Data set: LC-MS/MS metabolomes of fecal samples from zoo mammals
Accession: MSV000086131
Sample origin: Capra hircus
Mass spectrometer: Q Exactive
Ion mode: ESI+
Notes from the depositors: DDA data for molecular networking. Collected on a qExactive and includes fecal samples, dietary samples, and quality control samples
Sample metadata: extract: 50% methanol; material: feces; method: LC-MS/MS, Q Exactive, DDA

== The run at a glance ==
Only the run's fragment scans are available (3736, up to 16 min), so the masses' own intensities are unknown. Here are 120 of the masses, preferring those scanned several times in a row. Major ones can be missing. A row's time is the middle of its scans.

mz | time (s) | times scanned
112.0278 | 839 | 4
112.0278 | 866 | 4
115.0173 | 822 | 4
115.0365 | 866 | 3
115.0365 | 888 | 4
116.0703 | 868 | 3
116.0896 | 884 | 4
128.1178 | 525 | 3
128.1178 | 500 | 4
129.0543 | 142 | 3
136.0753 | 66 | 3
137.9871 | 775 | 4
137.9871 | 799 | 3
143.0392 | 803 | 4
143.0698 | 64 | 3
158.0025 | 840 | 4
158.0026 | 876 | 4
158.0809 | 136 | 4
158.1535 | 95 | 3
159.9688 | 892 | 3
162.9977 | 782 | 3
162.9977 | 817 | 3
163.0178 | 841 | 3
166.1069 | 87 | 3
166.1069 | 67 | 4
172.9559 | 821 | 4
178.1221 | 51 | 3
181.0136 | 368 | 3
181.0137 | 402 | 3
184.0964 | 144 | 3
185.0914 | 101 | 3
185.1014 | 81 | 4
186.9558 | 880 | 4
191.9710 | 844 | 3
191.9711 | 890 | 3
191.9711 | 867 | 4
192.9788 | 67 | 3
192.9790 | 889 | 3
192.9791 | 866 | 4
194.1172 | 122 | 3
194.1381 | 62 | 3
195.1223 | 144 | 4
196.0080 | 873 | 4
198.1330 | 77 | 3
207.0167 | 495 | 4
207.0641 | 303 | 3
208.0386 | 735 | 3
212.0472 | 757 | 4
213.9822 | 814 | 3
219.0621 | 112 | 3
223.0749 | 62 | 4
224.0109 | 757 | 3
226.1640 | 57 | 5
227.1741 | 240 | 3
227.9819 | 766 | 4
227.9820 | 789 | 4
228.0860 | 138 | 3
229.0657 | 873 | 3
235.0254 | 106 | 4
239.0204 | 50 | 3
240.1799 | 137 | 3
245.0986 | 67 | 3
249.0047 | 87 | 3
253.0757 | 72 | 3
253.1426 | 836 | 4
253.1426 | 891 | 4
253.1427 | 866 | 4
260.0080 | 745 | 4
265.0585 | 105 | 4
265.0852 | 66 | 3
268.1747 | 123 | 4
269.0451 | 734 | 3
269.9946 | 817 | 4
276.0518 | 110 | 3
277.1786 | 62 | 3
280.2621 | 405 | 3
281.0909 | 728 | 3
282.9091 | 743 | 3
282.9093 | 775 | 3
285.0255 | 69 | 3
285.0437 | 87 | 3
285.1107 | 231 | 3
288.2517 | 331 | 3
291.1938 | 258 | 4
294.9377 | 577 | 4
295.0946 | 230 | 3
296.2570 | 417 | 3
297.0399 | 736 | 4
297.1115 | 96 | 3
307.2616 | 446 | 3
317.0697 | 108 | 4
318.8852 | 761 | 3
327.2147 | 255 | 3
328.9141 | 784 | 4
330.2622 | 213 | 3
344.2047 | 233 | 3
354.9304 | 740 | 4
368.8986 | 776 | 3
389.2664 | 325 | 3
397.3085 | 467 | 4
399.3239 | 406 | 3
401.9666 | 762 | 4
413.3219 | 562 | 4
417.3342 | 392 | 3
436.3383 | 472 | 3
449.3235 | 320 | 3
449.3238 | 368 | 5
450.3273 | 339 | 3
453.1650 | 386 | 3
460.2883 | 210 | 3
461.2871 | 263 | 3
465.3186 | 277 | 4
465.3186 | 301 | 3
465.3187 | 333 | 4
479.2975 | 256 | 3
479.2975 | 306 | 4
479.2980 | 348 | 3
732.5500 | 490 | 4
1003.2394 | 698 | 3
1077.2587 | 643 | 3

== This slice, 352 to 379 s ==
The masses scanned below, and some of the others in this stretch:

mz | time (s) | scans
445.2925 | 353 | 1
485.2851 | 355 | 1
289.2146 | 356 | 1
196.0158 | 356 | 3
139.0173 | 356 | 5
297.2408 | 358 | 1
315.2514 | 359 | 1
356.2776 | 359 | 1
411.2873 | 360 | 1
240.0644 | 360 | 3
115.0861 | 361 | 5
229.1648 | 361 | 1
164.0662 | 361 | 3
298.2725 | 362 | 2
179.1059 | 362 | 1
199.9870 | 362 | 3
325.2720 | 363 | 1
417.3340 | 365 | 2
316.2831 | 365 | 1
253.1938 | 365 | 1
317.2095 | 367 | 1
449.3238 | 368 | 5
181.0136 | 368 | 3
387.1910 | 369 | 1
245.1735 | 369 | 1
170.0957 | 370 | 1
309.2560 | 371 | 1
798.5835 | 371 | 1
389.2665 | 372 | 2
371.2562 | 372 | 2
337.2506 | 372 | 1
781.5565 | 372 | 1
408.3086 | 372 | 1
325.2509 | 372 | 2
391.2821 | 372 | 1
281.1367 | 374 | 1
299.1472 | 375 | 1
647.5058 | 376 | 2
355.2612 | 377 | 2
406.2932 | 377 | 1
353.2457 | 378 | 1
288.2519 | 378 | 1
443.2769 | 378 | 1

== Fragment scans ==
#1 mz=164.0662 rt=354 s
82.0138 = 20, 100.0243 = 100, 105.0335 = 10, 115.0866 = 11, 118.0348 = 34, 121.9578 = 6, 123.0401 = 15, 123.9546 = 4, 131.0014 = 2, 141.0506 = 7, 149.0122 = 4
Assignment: Likely magnesium adduct ion: MgC6H10N3O+. Confidence 0.56.

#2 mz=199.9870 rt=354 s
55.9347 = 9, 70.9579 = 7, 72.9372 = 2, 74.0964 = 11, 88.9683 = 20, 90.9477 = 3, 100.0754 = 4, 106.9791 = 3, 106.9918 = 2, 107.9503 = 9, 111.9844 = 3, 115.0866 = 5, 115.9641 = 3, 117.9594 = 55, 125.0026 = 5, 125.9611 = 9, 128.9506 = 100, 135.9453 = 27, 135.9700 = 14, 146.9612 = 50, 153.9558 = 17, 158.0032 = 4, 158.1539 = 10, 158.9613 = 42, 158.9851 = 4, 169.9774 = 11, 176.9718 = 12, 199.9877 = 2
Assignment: Reads as inorganic or metal-containing ion. Confidence 0.80.

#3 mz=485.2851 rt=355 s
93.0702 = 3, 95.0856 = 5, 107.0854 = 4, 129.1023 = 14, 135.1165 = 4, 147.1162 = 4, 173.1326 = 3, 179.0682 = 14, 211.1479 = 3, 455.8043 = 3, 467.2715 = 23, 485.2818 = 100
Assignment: By mass alone: 173.1326 C13H17+, 147.1162 C11H15+, 135.1165 C10H15+, 129.1023 C6H13N2O+, 107.0854 C8H11+, 95.0856 C7H11+, 93.0702 C7H9+.

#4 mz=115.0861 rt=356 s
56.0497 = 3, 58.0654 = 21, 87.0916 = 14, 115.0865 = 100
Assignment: Tentatively 1,3-Dimethyl-2-imidazolidinone, CN1CCN(C)C1=O (C5H10N2O, [M+H]+). Confidence 0.68.
Candidates for C5H10N2O [M+H]+, with the chance of each: 0.68 1,3-Dimethyl-2-imidazolidinone, CN1CCN(C)C1=O; 0.07 1-methylpiperazin-2-one, CN1CCNCC1=O; 0.25 something else
Annotated peaks: 56.0497 C3H6N+ loss of C2H5NO; 58.0654 C3H8N+ loss of C2H3NO; 87.0916 C4H11N2+ loss of CO; 115.0865 precursor

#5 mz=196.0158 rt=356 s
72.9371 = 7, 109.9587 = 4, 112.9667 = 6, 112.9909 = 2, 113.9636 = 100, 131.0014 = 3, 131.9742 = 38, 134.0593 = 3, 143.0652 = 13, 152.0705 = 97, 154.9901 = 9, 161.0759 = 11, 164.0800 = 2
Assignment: Likely iron adduct ion: FeC6H10N3O+. Confidence 0.86.

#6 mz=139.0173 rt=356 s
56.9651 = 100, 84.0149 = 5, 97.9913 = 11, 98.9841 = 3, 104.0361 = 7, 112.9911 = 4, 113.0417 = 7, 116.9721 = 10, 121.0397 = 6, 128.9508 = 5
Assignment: Likely calcium adduct ion: CaC4H7N2O+. Confidence 0.92.

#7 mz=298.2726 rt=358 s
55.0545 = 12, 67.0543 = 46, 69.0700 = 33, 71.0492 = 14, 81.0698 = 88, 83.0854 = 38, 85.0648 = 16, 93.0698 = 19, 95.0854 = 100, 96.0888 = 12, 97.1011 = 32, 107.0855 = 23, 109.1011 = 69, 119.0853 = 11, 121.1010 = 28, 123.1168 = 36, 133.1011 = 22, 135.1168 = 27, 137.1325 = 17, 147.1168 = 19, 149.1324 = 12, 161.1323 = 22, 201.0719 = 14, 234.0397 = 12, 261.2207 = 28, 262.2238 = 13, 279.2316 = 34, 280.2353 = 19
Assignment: Composition C18H36NO2+; not identified further. Confidence 1.00.
Annotated peaks: 55.0545 C4H7+; 67.0543 C5H7+; 69.0700 C5H9+; 71.0492 C4H7O+; 81.0698 C6H9+; 83.0854 C6H11+; 85.0648 C5H9O+; 93.0698 C7H9+; 95.0854 C7H11+; 97.1011 C7H13+; 107.0855 C8H11+; 109.1011 C8H13+; 119.0853 C9H11+; 121.1010 C9H13+; 123.1168 C9H15+; 133.1011 C10H13+; 135.1168 C10H15+; 137.1325 C10H17+; 147.1168 C11H15+; 149.1324 C11H17+; 161.1323 C12H17+

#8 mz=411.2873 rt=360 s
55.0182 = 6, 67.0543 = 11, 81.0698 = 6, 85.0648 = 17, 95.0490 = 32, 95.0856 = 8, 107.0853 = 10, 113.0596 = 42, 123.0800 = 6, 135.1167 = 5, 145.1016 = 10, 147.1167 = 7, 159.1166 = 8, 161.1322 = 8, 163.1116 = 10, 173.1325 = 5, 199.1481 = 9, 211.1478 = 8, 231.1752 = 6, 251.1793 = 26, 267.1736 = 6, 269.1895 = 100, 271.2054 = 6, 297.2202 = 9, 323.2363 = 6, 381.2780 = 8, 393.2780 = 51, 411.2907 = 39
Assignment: Composition C27H39O3+; not identified further. Confidence 1.00.
Annotated peaks: 55.0182 C3H3O+; 67.0543 C5H7+; 81.0698 C6H9+; 85.0648 C5H9O+; 95.0490 C6H7O+; 95.0856 C7H11+; 107.0853 C8H11+; 113.0596 C6H9O2+; 123.0800 C8H11O+; 135.1167 C10H15+; 145.1016 C11H13+; 147.1167 C11H15+; 159.1166 C12H15+; 161.1322 C12H17+; 163.1116 C11H15O+; 173.1325 C13H17+; 199.1481 C15H19+; 211.1478 C16H19+; 231.1752 C16H23O+; 251.1793 C19H23+; 267.1736 C19H23O+; 269.1895 C19H25O+; 271.2054 C19H27O+; 297.2202 C21H29O+; 323.2363 C23H31O+ loss of C4H8O2; 381.2780 C26H37O2+ loss of CH2O; 393.2780 C27H37O2+ loss of H2O; 411.2907 precursor

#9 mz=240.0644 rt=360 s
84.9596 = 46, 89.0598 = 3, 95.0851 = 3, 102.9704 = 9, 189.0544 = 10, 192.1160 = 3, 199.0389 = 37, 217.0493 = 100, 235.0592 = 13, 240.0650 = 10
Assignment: Likely calcium adduct ion: CaC8H14N3O3+. Confidence 0.84.

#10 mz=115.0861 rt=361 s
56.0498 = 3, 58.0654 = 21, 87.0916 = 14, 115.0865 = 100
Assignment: C5H11N2O+; most likely C5H10N2O as [M+H]+. No structure assigned. Confidence 0.90.
Candidates for C5H10N2O [M+H]+, with the chance of each: 0.34 1,3-Dimethyl-2-imidazolidinone, CN1CCN(C)C1=O; 0.07 1-methylpiperazin-2-one, CN1CCNCC1=O; 0.59 something else
Annotated peaks: 56.0498 C3H6N+ loss of C2H5NO; 58.0654 C3H8N+ loss of C2H3NO; 87.0916 C4H11N2+ loss of CO; 115.0865 precursor

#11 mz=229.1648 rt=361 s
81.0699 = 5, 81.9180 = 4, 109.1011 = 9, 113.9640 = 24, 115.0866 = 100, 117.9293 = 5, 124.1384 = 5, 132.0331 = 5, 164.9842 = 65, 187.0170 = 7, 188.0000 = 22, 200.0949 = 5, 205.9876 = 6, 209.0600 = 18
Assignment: Composition C10H21N4O2+; not identified further.

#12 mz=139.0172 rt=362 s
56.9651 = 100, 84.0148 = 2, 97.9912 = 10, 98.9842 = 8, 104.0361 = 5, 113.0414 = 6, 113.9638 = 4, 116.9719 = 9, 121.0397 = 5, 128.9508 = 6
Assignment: Likely calcium adduct ion: CaC4H7N2O+. Confidence 0.92.

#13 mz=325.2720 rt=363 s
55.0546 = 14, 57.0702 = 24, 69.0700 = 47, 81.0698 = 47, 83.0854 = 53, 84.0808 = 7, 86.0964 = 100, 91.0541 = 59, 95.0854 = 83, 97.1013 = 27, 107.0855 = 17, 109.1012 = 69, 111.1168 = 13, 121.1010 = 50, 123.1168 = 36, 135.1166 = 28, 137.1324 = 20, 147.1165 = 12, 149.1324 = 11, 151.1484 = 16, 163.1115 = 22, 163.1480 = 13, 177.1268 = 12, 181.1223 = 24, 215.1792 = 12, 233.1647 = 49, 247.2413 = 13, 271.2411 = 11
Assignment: Losses from the precursor: 3 H2O to 271.2411. By mass alone: 163.1480 C12H19+, 151.1484 C11H19+, 149.1324 C11H17+, 137.1324 C10H17+, 135.1166 C10H15+, 123.1168 C9H15+, 121.1010 C9H13+, 111.1168 C8H15+, 109.1012 C8H13+, 107.0855 C8H11+, 97.1013 C7H13+, 95.0854 C7H11+, 91.0541 C7H7+, 86.0964 C5H12N+, 84.0808 C5H10N+, 83.0854 C6H11+, 81.0698 C6H9+, 69.0700 C5H9+, 57.0702 C4H9+, 55.0546 C4H7+.

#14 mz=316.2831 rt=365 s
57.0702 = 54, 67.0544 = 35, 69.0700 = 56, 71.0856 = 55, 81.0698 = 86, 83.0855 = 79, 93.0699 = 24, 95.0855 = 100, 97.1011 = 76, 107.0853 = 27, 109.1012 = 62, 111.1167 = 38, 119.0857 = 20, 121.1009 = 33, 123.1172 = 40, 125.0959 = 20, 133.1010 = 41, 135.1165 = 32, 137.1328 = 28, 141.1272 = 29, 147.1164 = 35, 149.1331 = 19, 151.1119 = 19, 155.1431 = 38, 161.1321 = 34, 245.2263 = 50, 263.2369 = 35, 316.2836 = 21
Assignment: C18H38NO3+; most likely C18H34O3 as [M+NH4]+. No structure assigned. Confidence 0.80.
Annotated peaks: 57.0702 C4H9+; 67.0544 C5H7+; 69.0700 C5H9+; 71.0856 C5H11+; 81.0698 C6H9+; 83.0855 C6H11+; 93.0699 C7H9+; 95.0855 C7H11+; 97.1011 C7H13+; 107.0853 C8H11+; 109.1012 C8H13+; 111.1167 C8H15+; 119.0857 C9H11+; 121.1009 C9H13+; 123.1172 C9H15+; 125.0959 C8H13O+; 133.1010 C10H13+; 135.1165 C10H15+; 137.1328 C10H17+; 141.1272 C9H17O+; 147.1164 C11H15+; 149.1331 C11H17+; 151.1119 C10H15O+; 155.1431 C10H19O+; 161.1321 C12H17+; 245.2263 C18H29+; 263.2369 C18H31O+ loss of 2 H2O + NH3; 316.2836 precursor

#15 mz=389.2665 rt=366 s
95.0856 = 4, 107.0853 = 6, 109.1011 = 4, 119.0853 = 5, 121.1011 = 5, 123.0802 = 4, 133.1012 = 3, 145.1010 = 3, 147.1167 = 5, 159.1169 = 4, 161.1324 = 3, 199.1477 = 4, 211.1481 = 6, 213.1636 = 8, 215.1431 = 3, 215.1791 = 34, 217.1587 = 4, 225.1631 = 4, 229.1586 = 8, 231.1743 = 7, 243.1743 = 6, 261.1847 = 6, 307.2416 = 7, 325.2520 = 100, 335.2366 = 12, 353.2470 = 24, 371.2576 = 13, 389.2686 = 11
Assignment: [M+H]+ of C24H36O4; a weak lead is 3,12-Diketocholanic acid, CC(CCC(=O)O)C1CCC2C3CCC4CC(=O)CCC4(C)C3CC(=O)C12C or something close to it. Confidence 0.52.
Candidates for C24H36O4 [M+H]+, with the chance of each: 0.40 3,12-Diketocholanic acid, CC(CCC(=O)O)C1CCC2C3CCC4CC(=O)CCC4(C)C3CC(=O)C12C; 0.04 7,12-Dioxo-5beta-cholan-24-oic acid, CC(CCC(=O)O)C1CCC2C3C(=O)CC4CCCCC4(C)C3CC(=O)C12C; 0.56 something else
Annotated peaks: 107.0853 C8H11+; 109.1011 C8H13+; 119.0853 C9H11+; 121.1011 C9H13+; 147.1167 C11H15+; 211.1481 C16H19+; 213.1636 C16H21+; 215.1791 C16H23+; 217.1587 C15H21O+; 229.1586 C16H21O+; 231.1743 C16H23O+; 243.1743 C17H23O+; 261.1847 C17H25O2+; 307.2416 C23H31+; 325.2520 C23H33O+ loss of CH2O2 + H2O; 335.2366 C24H31O+ loss of 3 H2O; 353.2470 C24H33O2+ loss of 2 H2O; 371.2576 C24H35O3+ loss of H2O; 389.2686 precursor

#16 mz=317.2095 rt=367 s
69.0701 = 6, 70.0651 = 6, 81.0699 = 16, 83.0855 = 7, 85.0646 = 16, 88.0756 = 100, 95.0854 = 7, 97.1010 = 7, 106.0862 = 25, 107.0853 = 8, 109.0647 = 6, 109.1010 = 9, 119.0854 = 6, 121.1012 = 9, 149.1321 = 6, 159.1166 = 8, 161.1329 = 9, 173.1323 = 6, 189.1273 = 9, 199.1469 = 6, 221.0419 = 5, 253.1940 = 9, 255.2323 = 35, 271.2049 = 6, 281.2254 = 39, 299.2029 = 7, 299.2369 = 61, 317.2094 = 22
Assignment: Composition C20H29O3+; not identified further. Some main peaks are unassigned, so the spectrum may be mixed.

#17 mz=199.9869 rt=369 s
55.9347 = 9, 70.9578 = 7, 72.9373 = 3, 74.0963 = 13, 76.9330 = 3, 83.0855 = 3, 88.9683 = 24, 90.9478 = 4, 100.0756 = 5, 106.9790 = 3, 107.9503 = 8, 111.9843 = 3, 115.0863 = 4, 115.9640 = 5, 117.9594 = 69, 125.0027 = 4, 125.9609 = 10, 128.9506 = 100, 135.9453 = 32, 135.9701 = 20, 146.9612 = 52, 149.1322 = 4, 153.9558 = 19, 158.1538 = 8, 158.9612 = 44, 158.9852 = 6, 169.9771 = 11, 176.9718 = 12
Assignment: Reads as inorganic or metal-containing ion. Confidence 0.80.

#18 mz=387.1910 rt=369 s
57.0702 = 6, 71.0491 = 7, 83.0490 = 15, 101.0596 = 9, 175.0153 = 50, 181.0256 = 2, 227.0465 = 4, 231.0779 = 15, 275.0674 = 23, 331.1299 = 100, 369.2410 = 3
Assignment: Tentative composition C21H27N2O5+. Confidence 0.75.
Annotated peaks: 57.0702 C4H9+; 71.0491 C4H7O+; 83.0490 C5H7O+; 101.0596 C5H9O2+; 331.1299 C17H19N2O5+ loss of C4H8

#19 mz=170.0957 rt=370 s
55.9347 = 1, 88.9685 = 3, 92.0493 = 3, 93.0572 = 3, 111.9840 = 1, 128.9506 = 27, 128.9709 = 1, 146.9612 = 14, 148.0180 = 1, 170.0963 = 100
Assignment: Tentative composition C12H12N+.

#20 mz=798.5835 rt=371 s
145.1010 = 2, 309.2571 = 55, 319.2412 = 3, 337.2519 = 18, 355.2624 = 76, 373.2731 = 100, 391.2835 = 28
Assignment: [2M+NH4]+ of C24H38O4; probably 12-Ketolithocholic acid, CC(CCC(=O)O)C1CCC2C3CCC4CC(O)CCC4(C)C3CC(=O)C12C or a near isomer. Confidence 0.76. Likely class: Steroids and steroid derivatives. This ion alone may not settle the call.
Annotated peaks: 309.2571 C23H33+; 337.2519 C24H33O+; 355.2624 C24H35O2+; 373.2731 C24H37O3+; 391.2835 C24H39O4+

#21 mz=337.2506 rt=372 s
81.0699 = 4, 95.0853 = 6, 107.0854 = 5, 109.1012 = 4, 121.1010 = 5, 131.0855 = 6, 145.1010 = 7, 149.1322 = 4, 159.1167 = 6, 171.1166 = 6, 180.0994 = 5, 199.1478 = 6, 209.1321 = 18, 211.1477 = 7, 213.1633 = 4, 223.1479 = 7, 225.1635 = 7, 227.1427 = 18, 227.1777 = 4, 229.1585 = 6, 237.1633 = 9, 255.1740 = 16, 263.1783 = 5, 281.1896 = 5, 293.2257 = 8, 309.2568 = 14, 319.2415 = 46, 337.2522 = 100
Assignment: Composition C24H33O+; not identified further. A better scan would help confirm this. Confidence 0.92.
Annotated peaks: 81.0699 C6H9+; 95.0853 C7H11+; 107.0854 C8H11+; 109.1012 C8H13+; 121.1010 C9H13+; 131.0855 C10H11+; 145.1010 C11H13+; 149.1322 C11H17+; 159.1167 C12H15+; 171.1166 C13H15+; 199.1478 C15H19+; 209.1321 C16H17+; 211.1477 C16H19+; 213.1633 C16H21+; 223.1479 C17H19+; 225.1635 C17H21+; 227.1427 C16H19O+; 229.1585 C16H21O+; 237.1633 C18H21+; 255.1740 C18H23O+ loss of C6H10; 263.1783 C20H23+ loss of C4H10O; 281.1896 C20H25O+ loss of C4H8; 293.2257 C22H29+ loss of C2H4O; 309.2568 C23H33+ loss of CO; 319.2415 C24H31+ loss of H2O; 337.2522 precursor

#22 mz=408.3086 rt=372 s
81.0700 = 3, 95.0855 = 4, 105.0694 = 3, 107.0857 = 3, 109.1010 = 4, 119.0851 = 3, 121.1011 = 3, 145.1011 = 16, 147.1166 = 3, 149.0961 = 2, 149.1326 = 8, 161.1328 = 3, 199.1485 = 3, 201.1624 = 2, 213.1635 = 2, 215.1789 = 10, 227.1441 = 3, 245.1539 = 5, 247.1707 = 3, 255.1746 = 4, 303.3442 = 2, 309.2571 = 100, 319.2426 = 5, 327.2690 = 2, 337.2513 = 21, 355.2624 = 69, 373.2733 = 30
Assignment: Elutes with scan 20, and together they fit one molecule, C24H38O4, as [2M+NH4]+ there and [M+NH4]+ here. Level 3: C24H38O4 | [M+NH4]+ | 12-Ketolithocholic acid or isomer | CC(CCC(=O)O)C1CCC2C3CCC4CC(O)CCC4(C)C3CC(=O)C12C.
Annotated peaks: 107.0857 C8H11+; 109.1010 C8H13+; 309.2571 C23H33+; 337.2513 C24H33O+; 355.2624 C24H35O2+ loss of 2 H2O + NH3; 373.2733 C24H37O3+ loss of H2O + NH3

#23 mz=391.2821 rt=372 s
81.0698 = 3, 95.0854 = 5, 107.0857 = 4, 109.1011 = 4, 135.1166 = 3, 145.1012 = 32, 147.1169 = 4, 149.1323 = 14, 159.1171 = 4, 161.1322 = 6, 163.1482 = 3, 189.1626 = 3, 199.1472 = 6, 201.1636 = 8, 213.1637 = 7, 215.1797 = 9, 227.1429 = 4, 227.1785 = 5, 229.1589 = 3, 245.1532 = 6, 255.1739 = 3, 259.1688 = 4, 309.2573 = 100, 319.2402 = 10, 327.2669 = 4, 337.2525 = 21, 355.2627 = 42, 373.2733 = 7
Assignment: Elutes with scan 20, and the two masses fit one molecule, C24H38O4, as [2M+NH4]+ there and [M+H]+ here. [M+H]+, C24H38O4, C1CC2C3CCC4CC(O)CCC4(C)C3CC(=O)C2(C)C1C(C)CCC(=O)O, 12-Ketolithocholic acid [level 2].
Annotated peaks: 81.0698 C6H9+; 95.0854 C7H11+; 107.0857 C8H11+; 109.1011 C8H13+; 135.1166 C10H15+; 145.1012 C11H13+; 147.1169 C11H15+; 149.1323 C11H17+; 159.1171 C12H15+; 161.1322 C12H17+; 163.1482 C12H19+; 199.1472 C15H19+; 201.1636 C15H21+; 213.1637 C16H21+; 215.1797 C16H23+; 227.1785 C17H23+; 245.1532 C16H21O2+; 259.1688 C17H23O2+; 309.2573 C23H33+; 327.2669 C23H35O+ loss of CH2O2 + H2O; 337.2525 C24H33O+ loss of 3 H2O; 355.2627 C24H35O2+ loss of 2 H2O; 373.2733 C24H37O3+ loss of H2O

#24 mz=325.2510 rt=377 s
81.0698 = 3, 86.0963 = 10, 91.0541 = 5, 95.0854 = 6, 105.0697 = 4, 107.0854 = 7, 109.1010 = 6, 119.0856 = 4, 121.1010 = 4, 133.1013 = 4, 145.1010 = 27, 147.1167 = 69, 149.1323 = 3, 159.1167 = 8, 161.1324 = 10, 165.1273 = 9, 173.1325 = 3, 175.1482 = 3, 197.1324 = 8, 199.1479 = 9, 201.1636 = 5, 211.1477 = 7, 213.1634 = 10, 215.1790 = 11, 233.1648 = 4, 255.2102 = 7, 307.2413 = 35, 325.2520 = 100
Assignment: Losses from the precursor: H2O to 307.2413. By mass alone: 165.1273 C11H17O+, 161.1324 C12H17+, 159.1167 C12H15+, 147.1167 C11H15+, 145.1010 C11H13+, 133.1013 C10H13+, 121.1010 C9H13+, 119.0856 C9H11+, 109.1010 C8H13+, 107.0854 C8H11+, 105.0697 C8H9+, 95.0854 C7H11+, 91.0541 C7H7+, 86.0963 C5H12N+.

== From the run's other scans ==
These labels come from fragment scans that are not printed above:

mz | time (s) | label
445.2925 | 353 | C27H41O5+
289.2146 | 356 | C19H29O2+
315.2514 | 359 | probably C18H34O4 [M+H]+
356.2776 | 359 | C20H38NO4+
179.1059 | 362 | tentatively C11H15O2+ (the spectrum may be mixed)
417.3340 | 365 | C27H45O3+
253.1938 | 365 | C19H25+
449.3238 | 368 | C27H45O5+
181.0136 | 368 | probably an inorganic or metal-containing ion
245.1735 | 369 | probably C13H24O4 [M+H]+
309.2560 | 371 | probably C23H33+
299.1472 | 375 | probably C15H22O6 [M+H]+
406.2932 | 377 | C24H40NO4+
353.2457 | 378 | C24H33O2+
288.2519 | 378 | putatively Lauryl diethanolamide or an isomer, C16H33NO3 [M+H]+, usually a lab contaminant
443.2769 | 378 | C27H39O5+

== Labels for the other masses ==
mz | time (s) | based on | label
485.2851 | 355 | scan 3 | not assigned
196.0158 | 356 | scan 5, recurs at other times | probably an iron adduct ion (perhaps background, or a peak's tail)
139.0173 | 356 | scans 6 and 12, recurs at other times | probably a calcium adduct ion (perhaps background, or a peak's tail)
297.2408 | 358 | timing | probably [M+H-H2O]+ of the molecule that gives 315.2514 (C18H34O4)
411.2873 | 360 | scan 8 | C27H39O3+
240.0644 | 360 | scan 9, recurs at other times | probably a calcium adduct ion (perhaps background, or a peak's tail)
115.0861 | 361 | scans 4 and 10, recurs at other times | tentatively 1,3-Dimethyl-2-imidazolidinone, C5H10N2O [M+H]+ (perhaps background, or a peak's tail)
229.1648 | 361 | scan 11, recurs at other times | probably C10H21N4O2+ (perhaps background, or a peak's tail)
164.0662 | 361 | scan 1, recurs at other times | probably a magnesium adduct ion (perhaps background, or a peak's tail)
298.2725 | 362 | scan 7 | C18H36NO2+
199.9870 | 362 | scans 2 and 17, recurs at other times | probably an inorganic or metal-containing ion (perhaps background, or a peak's tail)
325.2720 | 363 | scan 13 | not assigned
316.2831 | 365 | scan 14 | probably C18H34O3 [M+NH4]+
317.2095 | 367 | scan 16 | probably C20H29O3+ (the spectrum may be mixed)
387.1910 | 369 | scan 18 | tentatively C21H27N2O5+
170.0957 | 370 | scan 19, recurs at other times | tentatively C12H12N+ (perhaps background, or a peak's tail)
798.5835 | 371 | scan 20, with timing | probably [2M+NH4]+ of the molecule that gives 391.2821 (putatively 12-Ketolithocholic acid)
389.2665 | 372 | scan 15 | tentatively 3,12-Diketocholanic acid or an isomer, C24H36O4 [M+H]+
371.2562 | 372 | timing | probably [M+H-H2O]+ of the molecule that gives 389.2665 (tentatively 3,12-Diketocholanic acid or an isomer)
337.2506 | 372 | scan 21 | probably C24H33O+
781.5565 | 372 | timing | probably [2M+H]+ of the molecule that gives 391.2821 (putatively 12-Ketolithocholic acid)
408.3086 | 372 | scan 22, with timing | probably [M+NH4]+ of the molecule that gives 391.2821 (putatively 12-Ketolithocholic acid)
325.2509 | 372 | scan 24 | not assigned
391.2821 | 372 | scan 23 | putatively 12-Ketolithocholic acid, C24H38O4 [M+H]+
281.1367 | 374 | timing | probably [M+H-H2O]+ of the molecule that gives 299.1472 (C15H22O6)
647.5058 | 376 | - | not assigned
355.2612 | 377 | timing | probably [M+H-2H2O]+ of the molecule that gives 391.2821 (putatively 12-Ketolithocholic acid)

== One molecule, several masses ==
- At 359 s, 2 masses probably come from one molecule, C18H34O4: 315.2514 [M+H]+ and 297.2408 [M+H-H2O]+.
- At 372 s, 2 masses probably come from one molecule, tentatively 3,12-Diketocholanic acid or an isomer (C24H36O4): 389.2665 [M+H]+ and 371.2562 [M+H-H2O]+.
- At 372 s, 5 masses probably come from one molecule, putatively 12-Ketolithocholic acid (C24H38O4): 391.2821 [M+H]+, 408.3086 [M+NH4]+, 355.2612 [M+H-2H2O]+, 781.5565 [2M+H]+ and 798.5835 [2M+NH4]+.
- At 375 s, 2 masses probably come from one molecule, C15H22O6: 299.1472 [M+H]+ and 281.1367 [M+H-H2O]+.